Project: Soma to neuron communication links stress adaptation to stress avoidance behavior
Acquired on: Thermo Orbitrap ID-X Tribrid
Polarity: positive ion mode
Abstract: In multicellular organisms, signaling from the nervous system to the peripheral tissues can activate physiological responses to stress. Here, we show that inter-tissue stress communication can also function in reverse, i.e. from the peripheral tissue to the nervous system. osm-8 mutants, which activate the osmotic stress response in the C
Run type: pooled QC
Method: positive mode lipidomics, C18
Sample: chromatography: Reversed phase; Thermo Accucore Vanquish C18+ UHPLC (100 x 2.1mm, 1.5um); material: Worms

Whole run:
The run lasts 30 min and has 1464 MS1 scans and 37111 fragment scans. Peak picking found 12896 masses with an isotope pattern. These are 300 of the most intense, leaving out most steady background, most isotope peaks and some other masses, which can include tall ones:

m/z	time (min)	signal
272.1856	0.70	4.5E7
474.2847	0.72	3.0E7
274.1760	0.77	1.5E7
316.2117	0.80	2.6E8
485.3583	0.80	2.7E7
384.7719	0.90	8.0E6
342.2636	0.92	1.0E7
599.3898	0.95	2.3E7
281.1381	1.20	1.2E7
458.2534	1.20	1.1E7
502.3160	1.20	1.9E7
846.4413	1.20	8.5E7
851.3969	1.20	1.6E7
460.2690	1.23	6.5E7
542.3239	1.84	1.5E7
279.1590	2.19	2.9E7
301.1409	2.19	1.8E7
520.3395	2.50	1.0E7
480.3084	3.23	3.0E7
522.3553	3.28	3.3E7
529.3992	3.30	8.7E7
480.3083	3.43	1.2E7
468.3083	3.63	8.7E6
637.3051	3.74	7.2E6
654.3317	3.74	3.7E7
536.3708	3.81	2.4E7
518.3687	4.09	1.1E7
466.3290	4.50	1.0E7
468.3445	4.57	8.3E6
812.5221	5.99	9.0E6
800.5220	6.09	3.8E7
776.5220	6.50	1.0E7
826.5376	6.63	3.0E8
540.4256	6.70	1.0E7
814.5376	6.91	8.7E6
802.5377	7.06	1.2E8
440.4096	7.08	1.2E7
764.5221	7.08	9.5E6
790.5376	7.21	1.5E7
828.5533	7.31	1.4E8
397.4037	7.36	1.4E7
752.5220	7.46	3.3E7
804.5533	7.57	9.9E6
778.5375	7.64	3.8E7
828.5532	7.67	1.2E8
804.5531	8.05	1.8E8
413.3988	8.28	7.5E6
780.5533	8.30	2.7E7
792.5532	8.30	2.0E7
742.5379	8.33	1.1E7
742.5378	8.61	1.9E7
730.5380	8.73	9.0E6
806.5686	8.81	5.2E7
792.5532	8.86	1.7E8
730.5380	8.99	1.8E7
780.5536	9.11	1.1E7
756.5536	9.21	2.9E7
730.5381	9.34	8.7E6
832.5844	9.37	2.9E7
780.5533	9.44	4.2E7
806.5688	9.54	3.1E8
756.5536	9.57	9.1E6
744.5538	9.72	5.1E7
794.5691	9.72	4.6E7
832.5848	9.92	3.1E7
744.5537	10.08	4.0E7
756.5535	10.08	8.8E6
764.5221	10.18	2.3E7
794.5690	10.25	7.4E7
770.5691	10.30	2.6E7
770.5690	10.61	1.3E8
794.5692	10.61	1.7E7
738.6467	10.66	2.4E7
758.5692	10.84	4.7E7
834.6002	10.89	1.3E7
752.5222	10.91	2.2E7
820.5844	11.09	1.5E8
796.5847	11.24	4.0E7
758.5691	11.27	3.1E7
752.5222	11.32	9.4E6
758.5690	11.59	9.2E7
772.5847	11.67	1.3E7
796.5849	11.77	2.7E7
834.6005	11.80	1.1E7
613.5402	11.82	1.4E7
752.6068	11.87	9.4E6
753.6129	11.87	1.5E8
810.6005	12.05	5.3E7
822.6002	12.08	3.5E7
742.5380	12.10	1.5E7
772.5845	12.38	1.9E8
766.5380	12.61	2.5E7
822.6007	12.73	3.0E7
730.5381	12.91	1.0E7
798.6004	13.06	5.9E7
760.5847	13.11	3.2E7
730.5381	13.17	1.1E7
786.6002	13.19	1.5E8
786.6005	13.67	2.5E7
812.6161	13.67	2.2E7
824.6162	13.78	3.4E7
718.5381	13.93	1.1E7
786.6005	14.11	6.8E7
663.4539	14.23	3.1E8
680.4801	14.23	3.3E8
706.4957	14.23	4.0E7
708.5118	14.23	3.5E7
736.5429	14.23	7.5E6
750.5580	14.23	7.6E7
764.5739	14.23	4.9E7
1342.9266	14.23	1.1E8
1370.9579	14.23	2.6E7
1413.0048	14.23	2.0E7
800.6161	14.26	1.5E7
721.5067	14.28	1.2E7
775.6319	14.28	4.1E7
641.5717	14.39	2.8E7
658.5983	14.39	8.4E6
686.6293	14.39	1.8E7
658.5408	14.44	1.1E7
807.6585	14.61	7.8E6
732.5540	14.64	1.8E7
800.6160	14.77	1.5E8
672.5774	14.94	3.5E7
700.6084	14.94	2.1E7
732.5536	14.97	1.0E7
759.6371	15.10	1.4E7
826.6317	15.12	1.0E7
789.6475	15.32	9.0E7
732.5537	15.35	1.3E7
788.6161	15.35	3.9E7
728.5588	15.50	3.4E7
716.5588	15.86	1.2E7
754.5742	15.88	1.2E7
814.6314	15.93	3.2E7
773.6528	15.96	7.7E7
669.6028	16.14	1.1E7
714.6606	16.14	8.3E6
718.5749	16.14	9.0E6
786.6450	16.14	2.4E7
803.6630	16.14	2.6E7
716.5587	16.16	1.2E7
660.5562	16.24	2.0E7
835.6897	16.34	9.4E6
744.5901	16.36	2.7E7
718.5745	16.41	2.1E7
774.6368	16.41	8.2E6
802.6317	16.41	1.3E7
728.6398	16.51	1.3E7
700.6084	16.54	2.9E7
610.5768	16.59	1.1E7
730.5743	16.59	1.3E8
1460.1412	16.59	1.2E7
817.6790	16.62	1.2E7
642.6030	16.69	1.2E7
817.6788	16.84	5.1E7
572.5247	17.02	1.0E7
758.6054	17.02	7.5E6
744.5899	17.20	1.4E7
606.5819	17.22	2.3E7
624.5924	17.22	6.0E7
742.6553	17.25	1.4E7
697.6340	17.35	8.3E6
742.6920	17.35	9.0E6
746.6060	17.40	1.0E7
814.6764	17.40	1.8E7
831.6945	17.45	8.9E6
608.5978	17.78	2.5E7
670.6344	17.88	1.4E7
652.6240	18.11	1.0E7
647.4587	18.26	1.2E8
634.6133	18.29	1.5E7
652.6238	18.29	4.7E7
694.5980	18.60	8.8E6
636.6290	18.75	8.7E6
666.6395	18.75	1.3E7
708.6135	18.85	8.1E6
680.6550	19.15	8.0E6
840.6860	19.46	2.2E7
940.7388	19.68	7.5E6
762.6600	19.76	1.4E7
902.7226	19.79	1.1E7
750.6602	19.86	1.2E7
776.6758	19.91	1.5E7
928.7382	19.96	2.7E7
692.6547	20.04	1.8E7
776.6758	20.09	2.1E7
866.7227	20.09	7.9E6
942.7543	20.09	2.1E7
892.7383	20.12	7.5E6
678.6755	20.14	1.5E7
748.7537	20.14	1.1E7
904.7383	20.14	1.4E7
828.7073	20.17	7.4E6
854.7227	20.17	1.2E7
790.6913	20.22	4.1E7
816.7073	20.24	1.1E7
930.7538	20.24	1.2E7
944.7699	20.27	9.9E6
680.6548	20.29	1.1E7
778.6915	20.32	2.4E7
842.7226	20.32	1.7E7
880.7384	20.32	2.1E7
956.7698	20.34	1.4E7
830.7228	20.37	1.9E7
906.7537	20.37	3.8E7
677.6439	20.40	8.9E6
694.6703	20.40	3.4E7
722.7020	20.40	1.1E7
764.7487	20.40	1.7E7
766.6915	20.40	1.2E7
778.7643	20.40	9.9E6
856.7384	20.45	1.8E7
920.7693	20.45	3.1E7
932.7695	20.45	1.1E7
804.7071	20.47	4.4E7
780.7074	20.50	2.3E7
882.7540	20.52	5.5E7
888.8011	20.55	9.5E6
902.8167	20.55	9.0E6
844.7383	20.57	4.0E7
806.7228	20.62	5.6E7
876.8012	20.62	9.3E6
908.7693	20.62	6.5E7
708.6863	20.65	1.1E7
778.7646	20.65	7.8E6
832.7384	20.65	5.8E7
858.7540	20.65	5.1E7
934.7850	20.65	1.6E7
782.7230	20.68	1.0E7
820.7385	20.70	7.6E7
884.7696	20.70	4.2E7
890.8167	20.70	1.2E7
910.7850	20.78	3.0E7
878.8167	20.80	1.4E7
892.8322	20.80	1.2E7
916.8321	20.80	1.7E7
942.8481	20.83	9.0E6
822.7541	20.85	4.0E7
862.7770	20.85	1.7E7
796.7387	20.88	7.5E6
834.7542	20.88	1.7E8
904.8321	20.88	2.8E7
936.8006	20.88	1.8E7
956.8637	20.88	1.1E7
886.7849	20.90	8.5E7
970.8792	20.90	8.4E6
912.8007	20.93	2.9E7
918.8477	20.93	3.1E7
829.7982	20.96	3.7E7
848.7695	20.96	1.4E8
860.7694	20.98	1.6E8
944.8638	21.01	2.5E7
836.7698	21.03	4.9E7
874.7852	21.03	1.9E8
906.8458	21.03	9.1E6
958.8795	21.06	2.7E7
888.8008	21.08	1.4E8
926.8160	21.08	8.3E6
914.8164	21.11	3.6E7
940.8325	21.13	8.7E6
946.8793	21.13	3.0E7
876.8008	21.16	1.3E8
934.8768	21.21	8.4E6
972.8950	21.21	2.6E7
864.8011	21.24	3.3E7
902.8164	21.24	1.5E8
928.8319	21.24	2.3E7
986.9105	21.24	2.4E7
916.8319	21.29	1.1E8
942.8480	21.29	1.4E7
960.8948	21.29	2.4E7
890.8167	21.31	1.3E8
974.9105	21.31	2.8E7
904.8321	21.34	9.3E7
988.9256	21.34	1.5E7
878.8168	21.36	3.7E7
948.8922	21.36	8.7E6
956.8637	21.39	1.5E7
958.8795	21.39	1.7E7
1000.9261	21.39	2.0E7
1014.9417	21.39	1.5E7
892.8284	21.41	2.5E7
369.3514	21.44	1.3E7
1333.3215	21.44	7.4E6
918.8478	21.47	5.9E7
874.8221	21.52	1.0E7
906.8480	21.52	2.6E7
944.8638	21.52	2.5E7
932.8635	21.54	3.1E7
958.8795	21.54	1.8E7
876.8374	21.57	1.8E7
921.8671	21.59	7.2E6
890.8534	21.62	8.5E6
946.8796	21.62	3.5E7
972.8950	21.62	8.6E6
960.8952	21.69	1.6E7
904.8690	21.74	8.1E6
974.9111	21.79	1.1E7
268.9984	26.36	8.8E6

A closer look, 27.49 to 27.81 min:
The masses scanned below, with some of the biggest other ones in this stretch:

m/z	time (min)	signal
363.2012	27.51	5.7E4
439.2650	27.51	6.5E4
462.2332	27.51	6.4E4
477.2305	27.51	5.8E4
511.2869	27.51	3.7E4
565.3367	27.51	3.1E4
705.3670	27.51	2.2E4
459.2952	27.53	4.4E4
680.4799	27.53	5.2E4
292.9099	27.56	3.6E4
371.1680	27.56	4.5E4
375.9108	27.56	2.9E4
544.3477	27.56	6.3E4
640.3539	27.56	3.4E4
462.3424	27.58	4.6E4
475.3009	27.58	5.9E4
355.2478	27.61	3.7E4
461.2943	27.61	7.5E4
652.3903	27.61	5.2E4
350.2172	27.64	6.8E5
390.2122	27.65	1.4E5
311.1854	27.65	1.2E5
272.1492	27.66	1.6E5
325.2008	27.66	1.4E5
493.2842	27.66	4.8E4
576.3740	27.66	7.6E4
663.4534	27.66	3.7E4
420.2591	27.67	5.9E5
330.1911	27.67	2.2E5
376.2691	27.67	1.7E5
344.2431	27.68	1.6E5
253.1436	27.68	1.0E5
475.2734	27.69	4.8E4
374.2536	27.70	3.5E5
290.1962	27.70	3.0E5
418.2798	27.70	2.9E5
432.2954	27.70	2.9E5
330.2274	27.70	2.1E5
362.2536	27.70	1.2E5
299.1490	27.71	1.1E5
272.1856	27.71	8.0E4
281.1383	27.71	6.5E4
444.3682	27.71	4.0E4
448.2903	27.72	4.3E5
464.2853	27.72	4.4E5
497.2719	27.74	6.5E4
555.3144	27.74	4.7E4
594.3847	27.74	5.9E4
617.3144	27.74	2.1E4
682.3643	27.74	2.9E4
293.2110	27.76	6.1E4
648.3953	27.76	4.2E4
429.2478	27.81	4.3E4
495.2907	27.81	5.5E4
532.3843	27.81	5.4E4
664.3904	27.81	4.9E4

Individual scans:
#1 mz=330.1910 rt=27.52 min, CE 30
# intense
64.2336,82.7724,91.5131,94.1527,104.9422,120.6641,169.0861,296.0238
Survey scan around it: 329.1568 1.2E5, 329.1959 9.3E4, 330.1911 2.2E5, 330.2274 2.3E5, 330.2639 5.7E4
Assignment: Ion formula probably C16H28NO6+. Some main peaks are unassigned, so the spectrum may be mixed. The spectrum may be mixed.

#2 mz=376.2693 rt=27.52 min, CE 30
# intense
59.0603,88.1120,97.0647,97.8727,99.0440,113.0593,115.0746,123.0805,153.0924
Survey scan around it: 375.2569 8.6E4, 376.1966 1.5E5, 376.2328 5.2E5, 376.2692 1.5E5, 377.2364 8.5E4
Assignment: Composition C19H38NO6+; not identified further. This scan alone may not settle the call. The spectrum may be mixed.

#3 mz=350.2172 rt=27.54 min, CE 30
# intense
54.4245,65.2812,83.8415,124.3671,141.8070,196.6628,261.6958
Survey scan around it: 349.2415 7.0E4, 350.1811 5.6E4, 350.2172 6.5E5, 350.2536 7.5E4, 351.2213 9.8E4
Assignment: Composition C16H32NO7+; not identified further. This scan alone may not settle the call. Some main peaks are unassigned, so the spectrum may be mixed.

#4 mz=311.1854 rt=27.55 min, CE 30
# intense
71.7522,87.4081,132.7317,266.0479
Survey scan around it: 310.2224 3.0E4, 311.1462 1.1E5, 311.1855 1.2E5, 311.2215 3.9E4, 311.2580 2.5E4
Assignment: Ion formula probably C17H27O5+. This ion alone may not settle the call. Some main peaks are unassigned, so the spectrum may be mixed. The spectrum may be mixed.

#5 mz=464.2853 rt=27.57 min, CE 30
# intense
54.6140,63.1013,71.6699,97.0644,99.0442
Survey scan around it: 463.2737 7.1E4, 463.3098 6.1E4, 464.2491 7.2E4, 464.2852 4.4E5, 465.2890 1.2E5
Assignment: Ion formula probably C22H42NO9+. This scan alone may not settle the call. Some main peaks are unassigned, so the spectrum may be mixed.

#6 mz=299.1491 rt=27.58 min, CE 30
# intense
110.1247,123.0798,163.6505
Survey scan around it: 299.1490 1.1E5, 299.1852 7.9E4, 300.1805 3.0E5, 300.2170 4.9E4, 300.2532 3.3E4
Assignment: Ion formula probably C15H23O6+. This ion alone may not settle the call. Some main peaks are unassigned, so the spectrum may be mixed.

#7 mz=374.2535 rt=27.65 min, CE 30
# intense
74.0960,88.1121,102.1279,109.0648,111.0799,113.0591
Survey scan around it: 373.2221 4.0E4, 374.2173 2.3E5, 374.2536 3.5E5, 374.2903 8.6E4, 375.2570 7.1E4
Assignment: Ion formula probably C19H36NO6+.

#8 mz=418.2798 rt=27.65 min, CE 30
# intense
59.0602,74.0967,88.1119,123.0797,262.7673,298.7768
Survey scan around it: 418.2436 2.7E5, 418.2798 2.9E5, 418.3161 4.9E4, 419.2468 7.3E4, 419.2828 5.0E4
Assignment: Ion formula probably C21H40NO7+. This scan alone may not settle the call. The spectrum may be mixed.

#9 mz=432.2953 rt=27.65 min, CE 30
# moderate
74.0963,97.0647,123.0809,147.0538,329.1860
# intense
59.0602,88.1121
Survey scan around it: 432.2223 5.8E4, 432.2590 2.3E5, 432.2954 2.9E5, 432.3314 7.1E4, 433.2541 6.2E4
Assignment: Ion formula probably C22H42NO7+. This scan alone may not settle the call. The spectrum may be mixed.

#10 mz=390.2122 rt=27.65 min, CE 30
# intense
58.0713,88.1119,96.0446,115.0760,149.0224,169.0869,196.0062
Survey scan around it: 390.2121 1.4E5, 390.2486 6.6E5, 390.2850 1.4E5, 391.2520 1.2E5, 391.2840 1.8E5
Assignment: Ion formula probably C18H32NO8+. This scan alone may not settle the call. The spectrum may be mixed.

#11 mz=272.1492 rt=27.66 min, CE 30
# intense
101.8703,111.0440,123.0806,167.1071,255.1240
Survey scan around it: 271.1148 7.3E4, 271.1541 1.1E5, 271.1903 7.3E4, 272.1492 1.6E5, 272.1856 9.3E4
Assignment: C13H22NO5+; most likely C13H18O5 as [M+NH4]+. No structure assigned. This scan alone may not settle the call.

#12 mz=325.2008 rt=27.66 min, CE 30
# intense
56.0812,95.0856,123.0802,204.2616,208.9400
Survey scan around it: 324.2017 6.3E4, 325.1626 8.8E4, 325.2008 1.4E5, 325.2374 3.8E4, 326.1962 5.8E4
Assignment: Composition C18H29O5+; not identified further. This scan alone may not settle the call. Some main peaks are unassigned, so the spectrum may be mixed. The spectrum may be mixed.

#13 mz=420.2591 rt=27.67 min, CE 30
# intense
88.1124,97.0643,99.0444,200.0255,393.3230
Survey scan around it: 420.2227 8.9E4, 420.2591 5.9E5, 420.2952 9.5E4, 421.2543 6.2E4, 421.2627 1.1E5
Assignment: Ion formula probably C20H38NO8+. This scan alone may not settle the call.

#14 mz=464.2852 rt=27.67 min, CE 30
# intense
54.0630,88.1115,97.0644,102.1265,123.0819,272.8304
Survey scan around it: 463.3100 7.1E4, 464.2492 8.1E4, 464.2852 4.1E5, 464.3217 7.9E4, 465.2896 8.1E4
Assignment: Ion formula probably C22H42NO9+. This scan alone may not settle the call.

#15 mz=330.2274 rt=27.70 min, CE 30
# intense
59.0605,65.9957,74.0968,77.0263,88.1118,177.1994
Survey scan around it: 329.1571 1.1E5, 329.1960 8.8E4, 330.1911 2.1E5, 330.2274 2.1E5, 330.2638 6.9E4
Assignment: Composition C17H32NO5+; not identified further. This scan alone may not settle the call. The spectrum may be mixed.

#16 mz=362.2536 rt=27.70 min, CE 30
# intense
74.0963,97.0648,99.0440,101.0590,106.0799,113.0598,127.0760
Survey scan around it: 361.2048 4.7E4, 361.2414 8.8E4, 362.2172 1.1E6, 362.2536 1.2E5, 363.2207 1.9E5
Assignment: Ion formula probably C18H36NO6+. The spectrum may be mixed.

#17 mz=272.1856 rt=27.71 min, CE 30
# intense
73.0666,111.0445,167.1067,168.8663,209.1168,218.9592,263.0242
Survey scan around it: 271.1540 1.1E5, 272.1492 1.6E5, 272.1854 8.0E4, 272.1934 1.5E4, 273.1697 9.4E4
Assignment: Composition C14H26NO4+; not identified further. This scan alone may not settle the call. The spectrum may be mixed.

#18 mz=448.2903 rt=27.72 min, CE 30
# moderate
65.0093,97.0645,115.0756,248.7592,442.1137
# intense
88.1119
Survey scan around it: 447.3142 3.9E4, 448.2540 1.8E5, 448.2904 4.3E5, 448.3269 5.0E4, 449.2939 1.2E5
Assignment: Composition C22H42NO8+; not identified further. This scan alone may not settle the call.

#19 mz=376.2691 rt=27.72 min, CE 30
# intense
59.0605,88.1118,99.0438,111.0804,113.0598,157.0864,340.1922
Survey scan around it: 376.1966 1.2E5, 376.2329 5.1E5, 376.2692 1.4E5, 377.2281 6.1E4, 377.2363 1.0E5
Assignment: Ion formula probably C19H38NO6+. This scan alone may not settle the call. The spectrum may be mixed.

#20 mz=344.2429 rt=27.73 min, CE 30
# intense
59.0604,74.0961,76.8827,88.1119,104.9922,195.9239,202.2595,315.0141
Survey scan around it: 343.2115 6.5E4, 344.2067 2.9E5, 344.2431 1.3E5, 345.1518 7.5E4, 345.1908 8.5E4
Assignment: Ion formula probably C18H34NO5+. This scan alone may not settle the call. Some main peaks are unassigned, so the spectrum may be mixed. The spectrum may be mixed.

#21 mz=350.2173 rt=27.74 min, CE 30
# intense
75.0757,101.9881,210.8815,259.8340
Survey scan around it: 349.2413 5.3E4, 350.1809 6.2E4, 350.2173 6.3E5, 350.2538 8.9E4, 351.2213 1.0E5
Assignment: Composition C16H32NO7+; not identified further. This scan alone may not settle the call. Some main peaks are unassigned, so the spectrum may be mixed.

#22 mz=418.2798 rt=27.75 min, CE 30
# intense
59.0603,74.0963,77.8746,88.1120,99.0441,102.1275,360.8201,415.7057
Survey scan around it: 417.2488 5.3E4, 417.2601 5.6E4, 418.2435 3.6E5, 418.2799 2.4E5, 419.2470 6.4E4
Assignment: Ion formula probably C21H40NO7+. This scan alone may not settle the call. The spectrum may be mixed.

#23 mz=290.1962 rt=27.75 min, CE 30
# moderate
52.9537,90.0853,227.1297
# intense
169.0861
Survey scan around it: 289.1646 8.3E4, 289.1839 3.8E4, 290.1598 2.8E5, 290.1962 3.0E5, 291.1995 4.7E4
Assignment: Ion formula probably C14H28NO5+. This scan alone may not settle the call. Some main peaks are unassigned, so the spectrum may be mixed. The spectrum may be mixed.

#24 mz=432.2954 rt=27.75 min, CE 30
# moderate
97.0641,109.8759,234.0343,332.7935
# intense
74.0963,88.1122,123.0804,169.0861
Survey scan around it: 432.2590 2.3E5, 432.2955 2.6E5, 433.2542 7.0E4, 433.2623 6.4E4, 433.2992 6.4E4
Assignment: Ion formula probably C22H42NO7+. This scan alone may not settle the call. The spectrum may be mixed.

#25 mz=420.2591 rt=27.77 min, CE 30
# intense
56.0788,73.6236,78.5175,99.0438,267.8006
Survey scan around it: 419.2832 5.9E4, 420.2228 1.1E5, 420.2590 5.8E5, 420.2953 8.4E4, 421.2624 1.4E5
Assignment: Ion formula probably C20H38NO8+. Some main peaks are unassigned, so the spectrum may be mixed.

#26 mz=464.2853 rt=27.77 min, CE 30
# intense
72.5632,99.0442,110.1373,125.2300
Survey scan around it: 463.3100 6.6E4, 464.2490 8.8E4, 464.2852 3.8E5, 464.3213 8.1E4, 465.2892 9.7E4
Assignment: Ion formula probably C22H42NO9+. This scan alone may not settle the call. Some main peaks are unassigned, so the spectrum may be mixed.

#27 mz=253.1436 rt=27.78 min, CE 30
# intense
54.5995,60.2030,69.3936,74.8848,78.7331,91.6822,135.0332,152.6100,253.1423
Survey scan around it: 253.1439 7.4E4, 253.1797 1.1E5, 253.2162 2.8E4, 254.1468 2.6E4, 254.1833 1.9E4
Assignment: Ion formula probably C14H21O4+. This ion alone may not settle the call. Some main peaks are unassigned, so the spectrum may be mixed. The spectrum may be mixed.

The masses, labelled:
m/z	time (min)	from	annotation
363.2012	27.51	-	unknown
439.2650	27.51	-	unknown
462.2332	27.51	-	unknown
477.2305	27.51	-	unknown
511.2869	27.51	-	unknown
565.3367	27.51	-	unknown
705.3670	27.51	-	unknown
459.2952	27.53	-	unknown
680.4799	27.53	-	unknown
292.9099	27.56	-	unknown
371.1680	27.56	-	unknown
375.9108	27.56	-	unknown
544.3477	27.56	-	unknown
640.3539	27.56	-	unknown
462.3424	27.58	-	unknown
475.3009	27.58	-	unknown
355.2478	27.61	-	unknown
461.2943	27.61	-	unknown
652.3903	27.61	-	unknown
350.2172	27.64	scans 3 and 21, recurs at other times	probably C16H32NO7+ (the spectrum may be mixed) (perhaps background, or a peak's tail)
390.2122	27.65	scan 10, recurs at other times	tentatively C18H32NO8+ (the spectrum may be mixed) (perhaps background, or a peak's tail)
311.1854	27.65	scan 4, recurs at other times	tentatively C17H27O5+ (the spectrum may be mixed) (perhaps background, or a peak's tail)
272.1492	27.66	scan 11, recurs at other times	probably C13H18O5 [M+NH4]+ (perhaps background, or a peak's tail)
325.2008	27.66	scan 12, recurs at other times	probably C18H29O5+ (the spectrum may be mixed) (perhaps background, or a peak's tail)
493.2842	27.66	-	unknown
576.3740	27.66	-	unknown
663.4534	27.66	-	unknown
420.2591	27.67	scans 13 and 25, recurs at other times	tentatively C20H38NO8+ (perhaps background, or a peak's tail)
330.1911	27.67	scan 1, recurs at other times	tentatively C16H28NO6+ (the spectrum may be mixed) (perhaps background, or a peak's tail)
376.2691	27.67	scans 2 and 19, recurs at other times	probably C19H38NO6+ (the spectrum may be mixed) (perhaps background, or a peak's tail)
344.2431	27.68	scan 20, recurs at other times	tentatively C18H34NO5+ (the spectrum may be mixed) (perhaps background, or a peak's tail)
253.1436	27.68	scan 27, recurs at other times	tentatively C14H21O4+ (the spectrum may be mixed) (perhaps background, or a peak's tail)
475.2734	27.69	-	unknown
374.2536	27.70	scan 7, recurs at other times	tentatively C19H36NO6+ (perhaps background, or a peak's tail)
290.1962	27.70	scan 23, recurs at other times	tentatively C14H28NO5+ (the spectrum may be mixed) (perhaps background, or a peak's tail)
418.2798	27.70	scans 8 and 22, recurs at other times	tentatively C21H40NO7+ (the spectrum may be mixed) (perhaps background, or a peak's tail)
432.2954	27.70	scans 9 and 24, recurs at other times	tentatively C22H42NO7+ (the spectrum may be mixed) (perhaps background, or a peak's tail)
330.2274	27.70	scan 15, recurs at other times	probably C17H32NO5+ (the spectrum may be mixed) (perhaps background, or a peak's tail)
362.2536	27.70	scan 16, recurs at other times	tentatively C18H36NO6+ (the spectrum may be mixed) (perhaps background, or a peak's tail)
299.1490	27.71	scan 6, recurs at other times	tentatively C15H23O6+ (the spectrum may be mixed) (perhaps background, or a peak's tail)
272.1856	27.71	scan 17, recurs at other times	probably C14H26NO4+ (the spectrum may be mixed) (perhaps background, or a peak's tail)
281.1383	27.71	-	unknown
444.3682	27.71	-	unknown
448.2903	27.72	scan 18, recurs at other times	probably C22H42NO8+ (perhaps background, or a peak's tail)
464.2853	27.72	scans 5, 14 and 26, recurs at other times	tentatively C22H42NO9+ (the spectrum may be mixed) (perhaps background, or a peak's tail)
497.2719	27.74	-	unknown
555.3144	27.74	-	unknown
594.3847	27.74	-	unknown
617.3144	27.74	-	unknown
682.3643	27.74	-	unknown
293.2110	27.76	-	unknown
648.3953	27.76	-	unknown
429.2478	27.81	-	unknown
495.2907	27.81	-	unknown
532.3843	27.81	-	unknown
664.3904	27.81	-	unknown